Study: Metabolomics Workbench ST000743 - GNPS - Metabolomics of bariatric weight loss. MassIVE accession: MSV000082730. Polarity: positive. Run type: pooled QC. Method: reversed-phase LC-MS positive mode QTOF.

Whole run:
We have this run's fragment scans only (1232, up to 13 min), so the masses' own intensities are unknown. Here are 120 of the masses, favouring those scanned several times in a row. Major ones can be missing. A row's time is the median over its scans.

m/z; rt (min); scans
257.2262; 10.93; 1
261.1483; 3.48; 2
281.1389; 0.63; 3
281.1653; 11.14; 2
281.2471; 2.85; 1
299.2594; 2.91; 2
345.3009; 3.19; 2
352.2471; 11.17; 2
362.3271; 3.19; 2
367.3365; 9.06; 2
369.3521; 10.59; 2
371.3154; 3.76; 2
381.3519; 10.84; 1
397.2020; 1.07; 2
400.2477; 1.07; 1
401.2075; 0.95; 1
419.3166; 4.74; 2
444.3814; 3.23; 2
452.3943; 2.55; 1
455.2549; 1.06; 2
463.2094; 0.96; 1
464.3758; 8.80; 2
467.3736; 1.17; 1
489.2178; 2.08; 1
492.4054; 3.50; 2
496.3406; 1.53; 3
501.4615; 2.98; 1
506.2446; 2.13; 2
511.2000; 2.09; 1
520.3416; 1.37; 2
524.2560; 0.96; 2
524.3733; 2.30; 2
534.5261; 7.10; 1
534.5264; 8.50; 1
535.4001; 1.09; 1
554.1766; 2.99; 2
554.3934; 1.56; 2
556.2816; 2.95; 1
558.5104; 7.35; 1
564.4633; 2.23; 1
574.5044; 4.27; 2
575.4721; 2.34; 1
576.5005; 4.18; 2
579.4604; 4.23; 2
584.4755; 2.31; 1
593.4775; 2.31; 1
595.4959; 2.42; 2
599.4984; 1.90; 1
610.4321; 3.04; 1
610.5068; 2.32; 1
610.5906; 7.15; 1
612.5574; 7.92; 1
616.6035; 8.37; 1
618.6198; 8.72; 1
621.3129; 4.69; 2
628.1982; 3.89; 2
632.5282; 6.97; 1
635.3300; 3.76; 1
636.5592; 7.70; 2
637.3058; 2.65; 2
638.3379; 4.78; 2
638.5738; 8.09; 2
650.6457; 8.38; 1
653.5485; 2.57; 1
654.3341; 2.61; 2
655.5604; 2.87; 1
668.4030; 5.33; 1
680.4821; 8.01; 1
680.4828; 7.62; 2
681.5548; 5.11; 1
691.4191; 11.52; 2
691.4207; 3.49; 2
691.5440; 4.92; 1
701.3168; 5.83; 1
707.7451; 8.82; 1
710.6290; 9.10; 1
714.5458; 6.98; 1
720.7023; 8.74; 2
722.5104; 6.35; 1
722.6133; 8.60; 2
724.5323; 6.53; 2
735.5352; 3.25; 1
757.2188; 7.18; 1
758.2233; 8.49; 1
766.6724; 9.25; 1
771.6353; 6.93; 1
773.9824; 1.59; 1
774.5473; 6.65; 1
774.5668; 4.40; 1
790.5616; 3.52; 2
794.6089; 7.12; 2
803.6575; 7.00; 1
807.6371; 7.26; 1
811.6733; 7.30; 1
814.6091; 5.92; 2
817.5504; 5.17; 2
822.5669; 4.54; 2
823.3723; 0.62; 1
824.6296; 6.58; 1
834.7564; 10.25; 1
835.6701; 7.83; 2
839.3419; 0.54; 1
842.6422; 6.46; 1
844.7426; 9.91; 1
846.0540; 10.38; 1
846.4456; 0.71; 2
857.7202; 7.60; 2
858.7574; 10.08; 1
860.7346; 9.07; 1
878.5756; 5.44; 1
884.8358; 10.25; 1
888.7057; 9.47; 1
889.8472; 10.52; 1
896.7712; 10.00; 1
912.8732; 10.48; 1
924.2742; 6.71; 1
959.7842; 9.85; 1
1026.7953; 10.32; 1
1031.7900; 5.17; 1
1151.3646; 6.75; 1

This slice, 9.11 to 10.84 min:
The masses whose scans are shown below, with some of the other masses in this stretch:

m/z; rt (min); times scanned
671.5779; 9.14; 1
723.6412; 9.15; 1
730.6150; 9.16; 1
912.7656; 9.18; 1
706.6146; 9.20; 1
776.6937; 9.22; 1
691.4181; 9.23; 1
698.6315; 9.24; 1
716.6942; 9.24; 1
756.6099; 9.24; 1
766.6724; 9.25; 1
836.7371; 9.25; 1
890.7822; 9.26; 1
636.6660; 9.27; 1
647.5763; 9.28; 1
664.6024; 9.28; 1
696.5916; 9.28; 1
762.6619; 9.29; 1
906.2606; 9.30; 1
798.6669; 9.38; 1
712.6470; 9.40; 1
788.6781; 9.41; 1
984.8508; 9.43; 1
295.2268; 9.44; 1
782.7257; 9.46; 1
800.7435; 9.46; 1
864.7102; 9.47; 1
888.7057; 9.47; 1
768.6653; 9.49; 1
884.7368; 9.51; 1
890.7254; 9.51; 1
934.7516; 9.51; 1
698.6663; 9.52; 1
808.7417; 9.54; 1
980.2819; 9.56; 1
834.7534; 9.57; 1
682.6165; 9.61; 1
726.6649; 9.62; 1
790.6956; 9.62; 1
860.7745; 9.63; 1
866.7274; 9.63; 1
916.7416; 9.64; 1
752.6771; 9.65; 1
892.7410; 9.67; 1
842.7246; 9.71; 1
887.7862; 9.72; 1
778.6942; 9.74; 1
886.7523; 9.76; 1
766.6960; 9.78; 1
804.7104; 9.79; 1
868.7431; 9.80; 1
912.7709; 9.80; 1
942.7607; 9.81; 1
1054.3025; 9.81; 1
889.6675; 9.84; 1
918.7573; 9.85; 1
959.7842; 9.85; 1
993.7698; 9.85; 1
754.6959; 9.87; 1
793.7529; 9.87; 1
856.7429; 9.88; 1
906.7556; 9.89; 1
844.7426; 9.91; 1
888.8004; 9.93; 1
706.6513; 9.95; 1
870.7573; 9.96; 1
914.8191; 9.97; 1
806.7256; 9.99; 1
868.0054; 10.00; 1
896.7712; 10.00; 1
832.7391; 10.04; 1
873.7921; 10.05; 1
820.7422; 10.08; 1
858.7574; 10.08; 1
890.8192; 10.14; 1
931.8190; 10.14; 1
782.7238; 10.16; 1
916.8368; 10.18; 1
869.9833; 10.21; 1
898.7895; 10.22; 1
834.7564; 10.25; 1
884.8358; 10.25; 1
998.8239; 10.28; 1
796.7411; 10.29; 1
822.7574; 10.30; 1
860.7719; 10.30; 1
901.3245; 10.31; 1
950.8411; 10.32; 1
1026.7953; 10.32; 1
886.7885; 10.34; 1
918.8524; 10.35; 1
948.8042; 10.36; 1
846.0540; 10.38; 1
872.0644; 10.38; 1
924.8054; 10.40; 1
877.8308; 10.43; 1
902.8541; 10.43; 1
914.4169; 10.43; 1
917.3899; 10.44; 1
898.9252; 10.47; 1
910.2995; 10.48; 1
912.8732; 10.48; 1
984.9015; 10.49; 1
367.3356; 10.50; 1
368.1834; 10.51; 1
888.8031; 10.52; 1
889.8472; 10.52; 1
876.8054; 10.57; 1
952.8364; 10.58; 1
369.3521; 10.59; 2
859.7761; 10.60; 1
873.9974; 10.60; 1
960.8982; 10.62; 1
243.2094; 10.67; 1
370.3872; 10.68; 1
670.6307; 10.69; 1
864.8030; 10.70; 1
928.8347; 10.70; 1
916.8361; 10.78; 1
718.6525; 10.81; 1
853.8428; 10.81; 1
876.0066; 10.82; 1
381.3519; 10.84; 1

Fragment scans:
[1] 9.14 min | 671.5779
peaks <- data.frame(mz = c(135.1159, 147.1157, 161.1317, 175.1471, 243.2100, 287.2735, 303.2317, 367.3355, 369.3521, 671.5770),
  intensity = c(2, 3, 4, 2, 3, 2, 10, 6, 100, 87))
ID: Probably CE 20:5, C47H74O2, as [M+H]+. Estimated probability 0.75.
Peak formulas, by exact mass:
303.2317 C20H31O2+
367.3355 C27H43+
369.3521 C27H45+
671.5770 C47H75O2+ (precursor)

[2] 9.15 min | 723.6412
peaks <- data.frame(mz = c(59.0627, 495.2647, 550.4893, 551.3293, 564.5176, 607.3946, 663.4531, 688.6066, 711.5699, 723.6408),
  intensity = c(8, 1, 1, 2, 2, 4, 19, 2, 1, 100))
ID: Ion formula probably C47H83N2O3+. This ion alone may not settle the call.

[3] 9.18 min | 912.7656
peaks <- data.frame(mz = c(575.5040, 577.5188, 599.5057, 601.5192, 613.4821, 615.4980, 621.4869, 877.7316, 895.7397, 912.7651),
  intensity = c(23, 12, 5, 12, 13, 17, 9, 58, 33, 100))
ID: Ion formula probably C57H102NO7+.
Peak formulas, by exact mass:
575.5040 C37H67O4+
577.5188 C37H69O4+
599.5057 C39H67O4+
601.5192 C39H69O4+
613.4821 C39H65O5+
615.4980 C39H67O5+
877.7316 C57H97O6+ loss of H2O + NH3
895.7397 C57H99O7+ loss of NH3
912.7651 C57H102NO7+ (precursor)

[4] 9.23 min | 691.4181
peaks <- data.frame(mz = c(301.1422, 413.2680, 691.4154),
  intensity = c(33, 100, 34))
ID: Ion formula C40H60NaO8+; adduct and structure open. A better scan would help confirm this. Estimated probability 0.92.

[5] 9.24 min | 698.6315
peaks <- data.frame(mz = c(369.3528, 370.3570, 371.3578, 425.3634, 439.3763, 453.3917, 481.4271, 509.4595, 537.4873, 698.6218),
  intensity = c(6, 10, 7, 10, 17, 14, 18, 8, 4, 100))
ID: Level 3: TG 39:0 | C42H80O6 | [M+NH4]+.
Peak formulas, by exact mass:
369.3528 C27H45+
425.3634 C26H49O4+
439.3763 C27H51O4+
453.3917 C28H53O4+
481.4271 C30H57O4+
509.4595 C32H61O4+
537.4873 C34H65O4+
698.6218 C42H84NO6+ (precursor)

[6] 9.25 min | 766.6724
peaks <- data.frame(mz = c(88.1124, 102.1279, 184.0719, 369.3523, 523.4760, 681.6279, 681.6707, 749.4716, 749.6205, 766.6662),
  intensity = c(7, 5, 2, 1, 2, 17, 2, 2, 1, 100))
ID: Fragments with one fitting formula: 102.1279 C6H16N+, 88.1124 C5H14N+.

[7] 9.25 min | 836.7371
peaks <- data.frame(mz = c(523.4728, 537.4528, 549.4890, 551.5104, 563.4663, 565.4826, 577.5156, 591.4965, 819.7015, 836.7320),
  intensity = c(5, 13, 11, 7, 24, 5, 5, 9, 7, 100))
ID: Likely formula C51H94O7 ([M+NH4]+, ion C51H98NO7+). Estimated probability 0.96. Class: Glycerolipids.
Peak formulas, by exact mass:
523.4728 C33H63O4+
537.4528 C33H61O5+
549.4890 C35H65O4+
563.4663 C35H63O5+
565.4826 C35H65O5+
577.5156 C37H69O4+
591.4965 C37H67O5+
836.7320 C51H98NO7+ (precursor)

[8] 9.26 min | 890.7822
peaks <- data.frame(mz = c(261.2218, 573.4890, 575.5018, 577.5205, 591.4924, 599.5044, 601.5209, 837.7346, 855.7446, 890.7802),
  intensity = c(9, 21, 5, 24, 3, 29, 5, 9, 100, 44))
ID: Likely formula C55H100O7 ([M+NH4]+, ion C55H104NO7+). Estimated probability 0.99. Class: Glycerolipids.
Peak formulas, by exact mass:
261.2218 C18H29O+
573.4890 C37H65O4+
575.5018 C37H67O4+
577.5205 C37H69O4+
601.5209 C39H69O4+
837.7346 C55H97O5+ loss of 2 H2O + NH3
855.7446 C55H99O6+ loss of H2O + NH3
890.7802 C55H104NO7+ (precursor)

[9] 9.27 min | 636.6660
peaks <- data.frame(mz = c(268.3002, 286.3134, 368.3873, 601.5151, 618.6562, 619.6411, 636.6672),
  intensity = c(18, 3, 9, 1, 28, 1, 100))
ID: [M+H]+ of C42H85NO2; a weak lead is N-[(2S,3R)-3-hydroxyoctadecan-2-yl]tetracosanamide, CCCCCCCCCCCCCCCCCCCCCCCC(=O)NC(C)C(O)CCCCCCCCCCCCCCC or something close to it. Estimated probability 0.53.
Peak formulas, by exact mass:
268.3002 C18H38N+
368.3873 C24H50NO+
618.6562 C42H84NO+ loss of H2O
619.6411 C42H83O2+ loss of NH3
636.6672 C42H86NO2+ (precursor)

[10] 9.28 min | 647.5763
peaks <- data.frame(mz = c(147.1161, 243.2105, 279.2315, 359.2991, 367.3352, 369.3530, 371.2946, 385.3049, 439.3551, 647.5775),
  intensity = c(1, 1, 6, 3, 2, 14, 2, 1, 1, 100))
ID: A weak lead: CE 18:3, C45H74O2, [M+H]+. Estimated probability 0.52.
Peak formulas, by exact mass:
147.1161 C11H15+
243.2105 C18H27+
279.2315 C18H31O2+
367.3352 C27H43+
369.3530 C27H45+
371.2946 C25H39O2+
439.3551 C30H47O2+
647.5775 C45H75O2+ (precursor)

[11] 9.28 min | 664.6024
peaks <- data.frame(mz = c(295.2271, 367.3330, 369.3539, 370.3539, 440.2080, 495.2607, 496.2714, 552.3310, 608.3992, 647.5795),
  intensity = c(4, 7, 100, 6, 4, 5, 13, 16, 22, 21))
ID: Elutes with scan 10, and the two masses fit one molecule, C45H74O2, as [M+H]+ there and [M+NH4]+ here. Lipid: CE 18:3 (C45H74O2, [M+NH4]+).
Peak formulas, by exact mass:
369.3539 C27H45+
647.5795 C45H75O2+ loss of NH3

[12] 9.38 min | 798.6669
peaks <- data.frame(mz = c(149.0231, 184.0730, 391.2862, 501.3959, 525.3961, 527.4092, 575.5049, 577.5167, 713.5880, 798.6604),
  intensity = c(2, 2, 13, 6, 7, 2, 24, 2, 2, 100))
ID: Ion formula probably C50H88NO6+.
Peak formulas, by exact mass:
149.0231 C8H5O3+
391.2862 C24H39O4+
501.3959 C32H53O4+
525.3961 C34H53O4+
527.4092 C34H55O4+
575.5049 C37H67O4+
577.5167 C37H69O4+
713.5880 C49H77O3+
798.6604 C50H88NO6+ (precursor)

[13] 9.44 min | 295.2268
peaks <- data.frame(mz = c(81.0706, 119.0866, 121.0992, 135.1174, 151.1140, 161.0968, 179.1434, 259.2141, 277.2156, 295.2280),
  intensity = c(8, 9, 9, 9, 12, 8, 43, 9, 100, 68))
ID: A weak lead: FA 18:3;O, C18H30O3, [M+H]+. A better scan would help confirm this. Estimated probability 0.54.
Peak formulas, by exact mass:
81.0706 C6H9+
135.1174 C10H15+
161.0968 C11H13O+
179.1434 C12H19O+
277.2156 C18H29O2+ loss of H2O
295.2280 C18H31O3+ (precursor)

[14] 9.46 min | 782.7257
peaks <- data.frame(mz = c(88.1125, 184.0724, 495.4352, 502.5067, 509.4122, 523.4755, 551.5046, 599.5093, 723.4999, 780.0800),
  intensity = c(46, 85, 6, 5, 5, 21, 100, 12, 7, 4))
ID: Level 4: C48H96NO6+.
Peak formulas, by exact mass:
88.1125 C5H14N+
523.4755 C33H63O4+
551.5046 C35H67O4+

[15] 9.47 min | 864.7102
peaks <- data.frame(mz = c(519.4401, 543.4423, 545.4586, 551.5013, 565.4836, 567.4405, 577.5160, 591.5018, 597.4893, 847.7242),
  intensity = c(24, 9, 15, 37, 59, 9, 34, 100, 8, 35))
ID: Ion formula C55H94NO6+; adduct and structure open. Estimated probability 0.99. Class: Glycerolipids.
Peak formulas, by exact mass:
519.4401 C33H59O4+
543.4423 C35H59O4+
545.4586 C35H61O4+
551.5013 C35H67O4+
565.4836 C35H65O5+
567.4405 C37H59O4+
577.5160 C37H69O4+
597.4893 C39H65O4+

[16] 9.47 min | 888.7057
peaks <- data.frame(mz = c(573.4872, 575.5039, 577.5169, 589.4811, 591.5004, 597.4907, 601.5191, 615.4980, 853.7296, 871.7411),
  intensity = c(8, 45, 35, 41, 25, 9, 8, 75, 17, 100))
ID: Ion formula C57H94NO6+; adduct and structure open. Estimated probability 0.98. Class: Glycerolipids.
Peak formulas, by exact mass:
573.4872 C37H65O4+
575.5039 C37H67O4+
577.5169 C37H69O4+
589.4811 C37H65O5+
591.5004 C37H67O5+
601.5191 C39H69O4+
615.4980 C39H67O5+

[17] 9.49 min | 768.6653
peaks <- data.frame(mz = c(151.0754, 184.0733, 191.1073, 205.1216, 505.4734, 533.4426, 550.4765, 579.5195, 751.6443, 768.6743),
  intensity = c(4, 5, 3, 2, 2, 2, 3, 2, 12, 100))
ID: Unassigned.

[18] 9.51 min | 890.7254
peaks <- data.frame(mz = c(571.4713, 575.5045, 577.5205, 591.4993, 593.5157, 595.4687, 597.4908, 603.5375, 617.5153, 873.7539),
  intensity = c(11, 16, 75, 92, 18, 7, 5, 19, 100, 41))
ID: Ion formula probably C57H96NO6+.
Peak formulas, by exact mass:
571.4713 C37H63O4+
575.5045 C37H67O4+
577.5205 C37H69O4+
591.4993 C37H67O5+
593.5157 C37H69O5+
595.4687 C39H63O4+
617.5153 C39H69O5+

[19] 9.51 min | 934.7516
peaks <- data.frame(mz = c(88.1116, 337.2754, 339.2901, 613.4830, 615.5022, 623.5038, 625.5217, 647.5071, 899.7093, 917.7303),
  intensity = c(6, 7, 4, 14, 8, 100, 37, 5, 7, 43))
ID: Ion formula probably C59H100NO7+. Estimated probability 0.89. Class: Glycerolipids.
Peak formulas, by exact mass:
337.2754 C21H37O3+
339.2901 C21H39O3+
613.4830 C39H65O5+
623.5038 C41H67O4+
647.5071 C43H67O4+
899.7093 C59H95O6+ loss of H2O + NH3

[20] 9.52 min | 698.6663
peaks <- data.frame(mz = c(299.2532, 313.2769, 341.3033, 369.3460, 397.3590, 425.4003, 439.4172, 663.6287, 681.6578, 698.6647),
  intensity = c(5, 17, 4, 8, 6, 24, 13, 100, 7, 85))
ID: Ion formula probably C43H88NO5+.
Peak formulas, by exact mass:
313.2769 C22H35N+•
341.3033 C21H41O3+
425.4003 C27H53O3+
439.4172 C28H55O3+
663.6287 C43H83O4+ loss of H2O + NH3
698.6647 C43H88NO5+ (precursor)

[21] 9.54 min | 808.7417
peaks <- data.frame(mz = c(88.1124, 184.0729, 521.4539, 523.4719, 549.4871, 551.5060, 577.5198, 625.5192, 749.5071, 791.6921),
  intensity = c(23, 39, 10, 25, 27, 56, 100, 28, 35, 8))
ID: Precursor ion composition C50H98NO6+; no structure assigned.
Peak formulas, by exact mass:
88.1124 C5H14N+
521.4539 C33H61O4+
523.4719 C33H63O4+
549.4871 C35H65O4+
551.5060 C35H67O4+
577.5198 C37H69O4+

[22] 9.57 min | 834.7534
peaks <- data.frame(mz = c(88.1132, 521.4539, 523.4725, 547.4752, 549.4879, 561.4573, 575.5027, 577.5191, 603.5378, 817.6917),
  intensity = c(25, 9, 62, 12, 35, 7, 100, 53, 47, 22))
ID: Ion formula probably C52H100NO6+. Estimated probability 0.63.
Peak formulas, by exact mass:
521.4539 C33H61O4+
523.4725 C33H63O4+
547.4752 C35H63O4+
549.4879 C35H65O4+
575.5027 C37H67O4+
577.5191 C37H69O4+
603.5378 C39H71O4+

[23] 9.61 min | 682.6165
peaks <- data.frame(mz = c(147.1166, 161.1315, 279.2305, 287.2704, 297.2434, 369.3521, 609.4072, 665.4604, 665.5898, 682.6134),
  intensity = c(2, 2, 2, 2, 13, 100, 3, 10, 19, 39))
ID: [M+NH4]+ of CE 18:2;O, C45H76O3. Estimated probability 0.98.
Peak formulas, by exact mass:
297.2434 C18H33O3+
369.3521 C27H45+
665.5898 C45H77O3+ loss of NH3
682.6134 C45H80NO3+ (precursor)

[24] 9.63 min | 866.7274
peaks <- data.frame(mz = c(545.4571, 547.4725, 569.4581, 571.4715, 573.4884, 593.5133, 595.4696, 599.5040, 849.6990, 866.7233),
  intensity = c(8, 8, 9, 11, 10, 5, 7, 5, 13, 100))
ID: Lipid: TG 52:7 (C55H92O6, [M+NH4]+).
Peak formulas, by exact mass:
545.4571 C35H61O4+
547.4725 C35H63O4+
569.4581 C37H61O4+
571.4715 C37H63O4+
573.4884 C37H65O4+
593.5133 C37H69O5+
595.4696 C39H63O4+
599.5040 C39H67O4+
849.6990 C55H93O6+ loss of NH3
866.7233 C55H96NO6+ (precursor)

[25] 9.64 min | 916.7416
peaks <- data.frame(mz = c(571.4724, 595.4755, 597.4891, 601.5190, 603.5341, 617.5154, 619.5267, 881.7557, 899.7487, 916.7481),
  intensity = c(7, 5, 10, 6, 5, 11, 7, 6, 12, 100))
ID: Level 4: C59H98NO6+.
Peak formulas, by exact mass:
571.4724 C37H63O4+
597.4891 C39H65O4+
601.5190 C39H69O4+
603.5341 C39H71O4+
617.5154 C39H69O5+
619.5267 C39H71O5+
916.7481 C59H98NO6+ (precursor)

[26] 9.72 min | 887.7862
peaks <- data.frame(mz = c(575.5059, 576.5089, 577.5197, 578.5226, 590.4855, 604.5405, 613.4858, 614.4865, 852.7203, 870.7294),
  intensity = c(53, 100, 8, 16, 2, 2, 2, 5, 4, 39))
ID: Ion formula probably C56H104NO6+.

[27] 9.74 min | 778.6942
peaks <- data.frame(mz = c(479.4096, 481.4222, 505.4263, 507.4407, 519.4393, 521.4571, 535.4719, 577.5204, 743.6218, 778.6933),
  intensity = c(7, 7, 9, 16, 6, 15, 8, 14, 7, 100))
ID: Lipid: TG 45:2 (C48H88O6, [M+NH4]+).
Peak formulas, by exact mass:
479.4096 C30H55O4+
481.4222 C30H57O4+
505.4263 C32H57O4+
507.4407 C32H59O4+
519.4393 C33H59O4+
521.4571 C33H61O4+
535.4719 C34H63O4+
577.5204 C37H69O4+
778.6933 C48H92NO6+ (precursor)

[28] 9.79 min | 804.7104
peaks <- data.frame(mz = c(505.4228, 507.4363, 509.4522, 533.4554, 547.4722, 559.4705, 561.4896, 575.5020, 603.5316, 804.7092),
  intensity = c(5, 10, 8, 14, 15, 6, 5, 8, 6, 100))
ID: Ion formula C50H94NO6+; adduct and structure open. Estimated probability 0.98. Class: Glycerolipids.
Peak formulas, by exact mass:
505.4228 C32H57O4+
533.4554 C34H61O4+
547.4722 C35H63O4+
559.4705 C36H63O4+
561.4896 C36H65O4+
575.5020 C37H67O4+
603.5316 C39H71O4+
804.7092 C50H94NO6+ (precursor)

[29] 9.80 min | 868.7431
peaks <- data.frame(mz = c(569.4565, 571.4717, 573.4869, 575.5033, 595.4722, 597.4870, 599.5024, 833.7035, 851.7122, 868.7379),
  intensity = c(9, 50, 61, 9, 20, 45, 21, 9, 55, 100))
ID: triacylglycerol; TG 52:6; C55H94O6; [M+NH4]+.
Peak formulas, by exact mass:
569.4565 C37H61O4+
571.4717 C37H63O4+
573.4869 C37H65O4+
575.5033 C37H67O4+
595.4722 C39H63O4+
597.4870 C39H65O4+
599.5024 C39H67O4+
833.7035 C55H93O5+ loss of H2O + NH3
851.7122 C55H95O6+ loss of NH3
868.7379 C55H98NO6+ (precursor)

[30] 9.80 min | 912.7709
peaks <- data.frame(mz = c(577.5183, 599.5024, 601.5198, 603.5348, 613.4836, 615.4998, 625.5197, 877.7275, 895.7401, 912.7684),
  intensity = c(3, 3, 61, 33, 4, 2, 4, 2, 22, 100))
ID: Ion formula probably C57H102NO7+.
Peak formulas, by exact mass:
577.5183 C37H69O4+
599.5024 C39H67O4+
601.5198 C39H69O4+
603.5348 C39H71O4+
613.4836 C39H65O5+
625.5197 C41H69O4+
895.7401 C57H99O7+ loss of NH3
912.7684 C57H102NO7+ (precursor)

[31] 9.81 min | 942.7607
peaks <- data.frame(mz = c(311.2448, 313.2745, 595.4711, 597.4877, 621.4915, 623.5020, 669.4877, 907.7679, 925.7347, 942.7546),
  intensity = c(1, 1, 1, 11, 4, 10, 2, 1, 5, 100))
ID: Ion formula C61H100NO6+; adduct and structure open. Estimated probability 0.99. Class: Glycerolipids.
Peak formulas, by exact mass:
313.2745 C19H37O3+
595.4711 C39H63O4+
597.4877 C39H65O4+
623.5020 C41H67O4+
669.4877 C45H65O4+
942.7546 C61H100NO6+ (precursor)

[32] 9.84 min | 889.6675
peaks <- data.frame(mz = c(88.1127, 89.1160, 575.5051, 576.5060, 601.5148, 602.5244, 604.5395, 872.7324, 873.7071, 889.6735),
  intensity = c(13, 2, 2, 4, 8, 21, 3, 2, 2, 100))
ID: Appears at about the same time as scan 29, and the two masses fit one molecule, C55H94O6, as [M+NH4]+ there and [M+K]+ here. So this ion is probably C55H94KO6+.
Peak formulas, by exact mass:
575.5051 C37H67O4+
576.5060 C39H69K+•
601.5148 C41H70K+
602.5244 C39H70O4+•
604.5395 C39H72O4+•
889.6735 C55H94KO6+ (precursor)

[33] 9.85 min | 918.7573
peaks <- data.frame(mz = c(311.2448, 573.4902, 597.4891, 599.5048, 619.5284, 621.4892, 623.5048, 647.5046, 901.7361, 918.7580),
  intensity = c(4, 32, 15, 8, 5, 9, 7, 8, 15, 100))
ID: Ion formula C59H100NO6+; adduct and structure open. Estimated probability 1.00. Class: Glycerolipids.
Peak formulas, by exact mass:
597.4891 C39H65O4+
599.5048 C39H67O4+
619.5284 C39H71O5+
621.4892 C41H65O4+
623.5048 C41H67O4+
647.5046 C43H67O4+
918.7580 C59H100NO6+ (precursor)

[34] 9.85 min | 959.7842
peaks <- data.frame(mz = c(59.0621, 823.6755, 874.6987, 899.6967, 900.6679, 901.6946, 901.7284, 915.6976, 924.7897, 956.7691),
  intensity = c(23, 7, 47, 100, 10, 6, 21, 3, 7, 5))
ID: Ion formula C61H103N2O6+; adduct and structure open. This ion alone may not settle the call. Estimated probability 0.97.
Peak formulas, by exact mass:
899.6967 C58H93NO6+•
901.7284 C59H97O6+ loss of C2H6N2

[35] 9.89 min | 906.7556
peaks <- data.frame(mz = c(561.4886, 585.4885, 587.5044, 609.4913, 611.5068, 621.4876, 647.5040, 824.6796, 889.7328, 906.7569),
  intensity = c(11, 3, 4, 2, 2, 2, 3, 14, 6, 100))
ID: Ion formula C58H100NO6+; adduct and structure open. Estimated probability 0.99. Class: Glycerolipids.
Peak formulas, by exact mass:
561.4886 C36H65O4+
585.4885 C38H65O4+
587.5044 C38H67O4+
609.4913 C40H65O4+
611.5068 C40H67O4+
621.4876 C41H65O4+
647.5040 C43H67O4+
824.6796 C52H90NO6+ loss of C6H10
889.7328 C58H97O6+ loss of NH3
906.7569 C58H100NO6+ (precursor)

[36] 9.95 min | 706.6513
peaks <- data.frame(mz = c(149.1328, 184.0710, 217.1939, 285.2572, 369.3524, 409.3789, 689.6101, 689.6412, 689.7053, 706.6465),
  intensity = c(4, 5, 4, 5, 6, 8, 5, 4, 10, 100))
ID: Precursor ion composition C48H84NO2+; no structure assigned.
Peak formulas, by exact mass:
149.1328 C11H17+
217.1939 C16H25+
285.2572 C21H33+
369.3524 C27H45+
706.6465 C48H84NO2+ (precursor)

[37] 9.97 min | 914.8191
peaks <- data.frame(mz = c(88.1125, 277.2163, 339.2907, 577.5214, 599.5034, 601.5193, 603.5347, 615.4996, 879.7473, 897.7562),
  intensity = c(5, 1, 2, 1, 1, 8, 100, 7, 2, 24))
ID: Likely formula C58H104O6 ([M+NH4]+, ion C58H108NO6+). Estimated probability 0.99. Class: Glycerolipids.
Peak formulas, by exact mass:
601.5193 C39H69O4+
603.5347 C39H71O4+
615.4996 C39H67O5+

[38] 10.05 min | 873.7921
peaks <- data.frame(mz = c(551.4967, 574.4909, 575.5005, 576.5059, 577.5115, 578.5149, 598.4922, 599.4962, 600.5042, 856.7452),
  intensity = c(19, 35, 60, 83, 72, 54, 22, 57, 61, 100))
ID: Ion formula probably C56H105O6+. This ion alone may not settle the call.

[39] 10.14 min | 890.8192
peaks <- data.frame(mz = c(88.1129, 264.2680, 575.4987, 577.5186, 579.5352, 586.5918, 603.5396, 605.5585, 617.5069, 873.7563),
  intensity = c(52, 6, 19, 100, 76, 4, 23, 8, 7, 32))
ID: Ion formula C56H108NO6+; adduct and structure open. Estimated probability 0.98. Class: Glycerolipids.
Peak formulas, by exact mass:
264.2680 C18H34N+
577.5186 C37H69O4+
579.5352 C37H71O4+
586.5918 C40H76NO+

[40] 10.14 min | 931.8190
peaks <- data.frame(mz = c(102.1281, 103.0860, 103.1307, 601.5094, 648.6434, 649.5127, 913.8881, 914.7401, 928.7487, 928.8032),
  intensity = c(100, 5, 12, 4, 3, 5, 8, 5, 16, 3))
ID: Fragments with one fitting formula: 103.0860 C4H11N2O+, 102.1281 C6H16N+.

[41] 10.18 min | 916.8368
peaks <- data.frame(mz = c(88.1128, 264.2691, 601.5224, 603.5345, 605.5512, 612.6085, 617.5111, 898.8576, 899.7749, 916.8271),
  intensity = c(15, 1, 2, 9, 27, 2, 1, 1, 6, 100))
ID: Ion formula C58H110NO6+; adduct and structure open. Estimated probability 0.95. Class: Glycerolipids.
Peak formulas, by exact mass:
264.2691 C18H34N+
601.5224 C39H69O4+
603.5345 C39H71O4+
605.5512 C39H73O4+
612.6085 C42H78NO+
617.5111 C39H69O5+
916.8271 C58H110NO6+ (precursor)

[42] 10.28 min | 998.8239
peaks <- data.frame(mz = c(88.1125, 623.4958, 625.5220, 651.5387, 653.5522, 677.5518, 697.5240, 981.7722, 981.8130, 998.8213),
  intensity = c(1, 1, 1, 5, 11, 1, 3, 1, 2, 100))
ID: Precursor ion composition C65H108NO6+; no structure assigned.
Peak formulas, by exact mass:
88.1125 C5H14N+
653.5522 C43H73O4+
677.5518 C45H73O4+
697.5240 C43H71NO6+•
981.8130 C65H107NO5+•
998.8213 C65H108NO6+ (precursor)

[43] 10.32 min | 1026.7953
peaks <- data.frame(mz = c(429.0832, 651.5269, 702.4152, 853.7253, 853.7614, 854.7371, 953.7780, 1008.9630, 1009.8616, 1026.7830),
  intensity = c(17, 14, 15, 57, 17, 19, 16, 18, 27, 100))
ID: No confident match or formula.

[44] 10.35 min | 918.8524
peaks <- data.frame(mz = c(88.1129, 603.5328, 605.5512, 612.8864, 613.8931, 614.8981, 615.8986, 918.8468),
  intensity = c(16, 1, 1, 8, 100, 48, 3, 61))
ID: Ion formula probably C58H112NO6+. Much of the strong signal is not assigned to this ion.

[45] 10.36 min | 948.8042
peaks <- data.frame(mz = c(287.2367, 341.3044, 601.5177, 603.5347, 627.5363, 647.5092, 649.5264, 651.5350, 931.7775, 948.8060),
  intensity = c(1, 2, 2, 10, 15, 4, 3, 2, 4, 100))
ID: Ion formula C61H106NO6+; adduct and structure open. Estimated probability 1.00. Class: Glycerolipids.
Peak formulas, by exact mass:
287.2367 C20H31O+
341.3044 C21H41O3+
601.5177 C39H69O4+
603.5347 C39H71O4+
627.5363 C41H71O4+
647.5092 C39H69NO6+•
649.5264 C39H71NO6+•
651.5350 C43H71O4+
931.7775 C61H103O6+ loss of NH3
948.8060 C61H106NO6+ (precursor)

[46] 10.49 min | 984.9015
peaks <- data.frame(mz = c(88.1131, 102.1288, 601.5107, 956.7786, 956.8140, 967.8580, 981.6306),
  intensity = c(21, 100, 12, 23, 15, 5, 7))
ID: Ion formula probably C63H118NO6+. A better scan would help confirm this. Estimated probability 0.79.

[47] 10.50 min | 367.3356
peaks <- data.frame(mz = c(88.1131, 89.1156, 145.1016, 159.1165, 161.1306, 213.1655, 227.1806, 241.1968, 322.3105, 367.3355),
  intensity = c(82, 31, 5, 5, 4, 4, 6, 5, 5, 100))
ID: Fragments with one fitting formula: 159.1165 C12H15+, 145.1016 C11H13+, 88.1131 C5H14N+.

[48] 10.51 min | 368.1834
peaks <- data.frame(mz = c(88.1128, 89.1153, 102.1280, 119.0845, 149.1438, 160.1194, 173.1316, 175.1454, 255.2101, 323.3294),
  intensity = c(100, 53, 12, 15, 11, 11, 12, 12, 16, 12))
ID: Fragments with one fitting formula: 102.1280 C6H16N+, 88.1128 C5H14N+.

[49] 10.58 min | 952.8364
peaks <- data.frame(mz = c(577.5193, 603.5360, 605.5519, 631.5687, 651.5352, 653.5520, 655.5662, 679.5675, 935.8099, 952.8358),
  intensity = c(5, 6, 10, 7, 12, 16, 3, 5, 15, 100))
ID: Ion formula C61H110NO6+; adduct and structure open. Estimated probability 1.00. Class: Glycerolipids.
Peak formulas, by exact mass:
577.5193 C37H69O4+
603.5360 C39H71O4+
605.5519 C39H73O4+
651.5352 C43H71O4+
653.5520 C43H73O4+
655.5662 C43H75O4+
679.5675 C45H75O4+
935.8099 C61H107O6+ loss of NH3
952.8358 C61H110NO6+ (precursor)

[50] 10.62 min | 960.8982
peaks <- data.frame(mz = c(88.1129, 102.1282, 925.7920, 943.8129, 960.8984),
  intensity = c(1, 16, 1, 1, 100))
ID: Ion formula probably C61H118NO6+. Estimated probability 0.83.

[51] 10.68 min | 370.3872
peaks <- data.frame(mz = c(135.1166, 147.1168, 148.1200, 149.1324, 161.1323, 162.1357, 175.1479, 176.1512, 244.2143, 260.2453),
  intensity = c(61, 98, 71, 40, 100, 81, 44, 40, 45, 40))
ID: Fragments with one fitting formula: 161.1323 C12H17+, 149.1324 C11H17+, 147.1168 C11H15+, 135.1166 C10H15+.

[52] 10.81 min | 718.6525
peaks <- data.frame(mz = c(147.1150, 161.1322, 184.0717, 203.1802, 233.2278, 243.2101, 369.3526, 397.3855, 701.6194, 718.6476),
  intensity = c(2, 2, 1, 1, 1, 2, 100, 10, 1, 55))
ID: cholesteryl ester; CE 22:4; C49H80O2; [M+NH4]+. Double-bond position and branching are not determined.
Peak formulas, by exact mass:
369.3526 C27H45+
718.6476 C49H84NO2+ (precursor)

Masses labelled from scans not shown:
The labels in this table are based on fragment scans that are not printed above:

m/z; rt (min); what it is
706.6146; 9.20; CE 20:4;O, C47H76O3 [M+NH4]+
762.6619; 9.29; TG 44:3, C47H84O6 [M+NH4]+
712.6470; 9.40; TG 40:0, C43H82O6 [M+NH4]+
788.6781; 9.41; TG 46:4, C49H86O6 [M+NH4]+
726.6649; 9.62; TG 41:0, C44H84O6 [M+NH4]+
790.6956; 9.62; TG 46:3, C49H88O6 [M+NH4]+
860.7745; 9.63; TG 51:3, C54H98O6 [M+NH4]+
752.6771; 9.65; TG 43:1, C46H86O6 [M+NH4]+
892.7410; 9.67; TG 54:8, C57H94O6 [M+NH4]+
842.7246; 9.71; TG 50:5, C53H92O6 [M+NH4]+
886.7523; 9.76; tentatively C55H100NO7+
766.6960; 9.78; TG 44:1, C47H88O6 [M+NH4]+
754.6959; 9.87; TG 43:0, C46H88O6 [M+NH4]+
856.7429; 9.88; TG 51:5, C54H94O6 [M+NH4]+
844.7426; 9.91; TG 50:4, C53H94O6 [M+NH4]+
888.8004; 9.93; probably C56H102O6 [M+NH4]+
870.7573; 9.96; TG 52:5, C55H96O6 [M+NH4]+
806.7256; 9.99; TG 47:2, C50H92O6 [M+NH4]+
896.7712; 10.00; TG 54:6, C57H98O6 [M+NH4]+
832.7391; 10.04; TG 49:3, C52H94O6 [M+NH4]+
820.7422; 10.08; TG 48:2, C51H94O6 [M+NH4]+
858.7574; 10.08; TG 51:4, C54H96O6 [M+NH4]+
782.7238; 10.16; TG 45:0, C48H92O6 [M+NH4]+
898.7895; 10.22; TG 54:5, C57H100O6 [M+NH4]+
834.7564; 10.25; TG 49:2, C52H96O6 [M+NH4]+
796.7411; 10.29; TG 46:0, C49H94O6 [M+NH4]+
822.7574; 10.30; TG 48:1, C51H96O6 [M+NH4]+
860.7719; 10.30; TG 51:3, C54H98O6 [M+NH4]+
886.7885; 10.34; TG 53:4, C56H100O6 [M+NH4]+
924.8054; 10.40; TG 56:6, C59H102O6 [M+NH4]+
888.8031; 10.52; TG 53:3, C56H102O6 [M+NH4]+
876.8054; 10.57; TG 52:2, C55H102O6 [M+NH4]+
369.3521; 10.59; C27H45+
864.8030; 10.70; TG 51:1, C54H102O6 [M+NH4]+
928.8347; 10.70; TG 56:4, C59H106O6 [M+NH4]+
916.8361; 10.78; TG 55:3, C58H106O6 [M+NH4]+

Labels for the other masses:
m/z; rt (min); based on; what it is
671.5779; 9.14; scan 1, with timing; likely CE 20:5, C47H74O2 [M+H]+, though it may just be [M+H-H2O]+ of the molecule that gives 706.6146 (CE 20:4;O)
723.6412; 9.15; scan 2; tentatively C47H83N2O3+
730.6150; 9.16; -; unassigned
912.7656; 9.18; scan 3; tentatively C57H102NO7+
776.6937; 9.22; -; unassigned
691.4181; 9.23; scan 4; probably C40H60NaO8+
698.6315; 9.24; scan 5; TG 39:0, C42H80O6 [M+NH4]+
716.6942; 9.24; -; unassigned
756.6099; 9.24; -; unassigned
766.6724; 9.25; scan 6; unassigned
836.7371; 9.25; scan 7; probably C51H94O7 [M+NH4]+
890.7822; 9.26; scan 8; probably C55H100O7 [M+NH4]+
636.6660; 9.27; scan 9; tentatively N-[(2S,3R)-3-hydroxyoctadecan-2-yl]tetracosanamide or an isomer, C42H85NO2 [M+H]+
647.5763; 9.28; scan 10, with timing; probably [M+H]+ of the molecule that gives 664.6024 (CE 18:3)
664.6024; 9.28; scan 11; CE 18:3, C45H74O2 [M+NH4]+
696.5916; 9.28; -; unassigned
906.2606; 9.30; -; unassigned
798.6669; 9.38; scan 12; tentatively C50H88NO6+
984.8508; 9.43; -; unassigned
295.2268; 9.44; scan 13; tentatively FA 18:3;O, C18H30O3 [M+H]+
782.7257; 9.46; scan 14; C48H96NO6+
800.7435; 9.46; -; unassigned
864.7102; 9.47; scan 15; C55H94NO6+
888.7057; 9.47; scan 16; C57H94NO6+
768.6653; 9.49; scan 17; unassigned
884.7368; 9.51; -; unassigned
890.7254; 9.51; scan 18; tentatively C57H96NO6+
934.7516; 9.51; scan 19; tentatively C59H100NO7+
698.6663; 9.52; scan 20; tentatively C43H88NO5+
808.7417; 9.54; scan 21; C50H98NO6+
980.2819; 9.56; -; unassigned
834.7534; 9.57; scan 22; tentatively C52H100NO6+
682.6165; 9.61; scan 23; CE 18:2;O, C45H76O3 [M+NH4]+
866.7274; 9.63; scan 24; TG 52:7, C55H92O6 [M+NH4]+
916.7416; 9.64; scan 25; C59H98NO6+
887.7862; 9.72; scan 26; perhaps an isotope peak of C56H104NO6+
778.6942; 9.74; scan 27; TG 45:2, C48H88O6 [M+NH4]+
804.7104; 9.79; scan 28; C50H94NO6+
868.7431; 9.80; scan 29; TG 52:6, C55H94O6 [M+NH4]+
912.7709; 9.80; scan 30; tentatively C57H102NO7+
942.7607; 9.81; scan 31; C61H100NO6+
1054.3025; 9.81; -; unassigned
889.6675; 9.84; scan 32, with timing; probably [M+K]+ of the molecule that gives 868.7431 (TG 52:6)
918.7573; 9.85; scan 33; C59H100NO6+
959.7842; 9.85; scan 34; probably C61H103N2O6+
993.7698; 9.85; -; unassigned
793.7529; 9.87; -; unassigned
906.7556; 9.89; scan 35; C58H100NO6+
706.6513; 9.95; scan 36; C48H84NO2+
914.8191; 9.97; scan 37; probably C58H104O6 [M+NH4]+
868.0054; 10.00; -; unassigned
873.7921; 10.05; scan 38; tentatively C56H105O6+
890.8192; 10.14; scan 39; C56H108NO6+
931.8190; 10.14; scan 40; unassigned
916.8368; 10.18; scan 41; C58H110NO6+
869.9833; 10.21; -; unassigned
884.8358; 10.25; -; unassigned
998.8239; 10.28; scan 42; C65H108NO6+
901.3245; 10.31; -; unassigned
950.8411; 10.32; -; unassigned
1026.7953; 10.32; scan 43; unassigned
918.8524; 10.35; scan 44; tentatively C58H112NO6+ (the spectrum may be mixed)
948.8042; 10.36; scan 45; C61H106NO6+
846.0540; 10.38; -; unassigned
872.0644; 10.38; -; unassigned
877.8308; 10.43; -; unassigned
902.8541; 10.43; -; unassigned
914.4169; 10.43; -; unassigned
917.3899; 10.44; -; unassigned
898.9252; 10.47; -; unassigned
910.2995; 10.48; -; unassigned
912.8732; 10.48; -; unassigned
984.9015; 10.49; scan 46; tentatively C63H118NO6+
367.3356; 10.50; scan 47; unassigned
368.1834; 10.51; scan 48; unassigned
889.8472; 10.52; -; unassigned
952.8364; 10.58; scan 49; C61H110NO6+
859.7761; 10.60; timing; probably [M+H]+ of the molecule that gives 876.8054 (TG 52:2)
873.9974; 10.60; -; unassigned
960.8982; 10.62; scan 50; tentatively C61H118NO6+
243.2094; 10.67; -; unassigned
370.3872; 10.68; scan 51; unassigned
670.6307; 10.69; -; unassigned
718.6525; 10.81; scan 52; CE 22:4, C49H80O2 [M+NH4]+
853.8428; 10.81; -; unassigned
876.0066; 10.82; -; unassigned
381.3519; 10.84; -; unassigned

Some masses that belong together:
- At 9.28 min, 2 masses probably come from one molecule, CE 18:3 (C45H74O2): 664.6024 [M+NH4]+ and 647.5763 [M+H]+.
- At 9.80 min, 2 masses probably come from one molecule, TG 52:6 (C55H94O6): 868.7431 [M+NH4]+ and 889.6675 [M+K]+.
- At 10.57 min, 2 masses probably come from one molecule, TG 52:2 (C55H102O6): 876.8054 [M+NH4]+ and 859.7761 [M+H]+.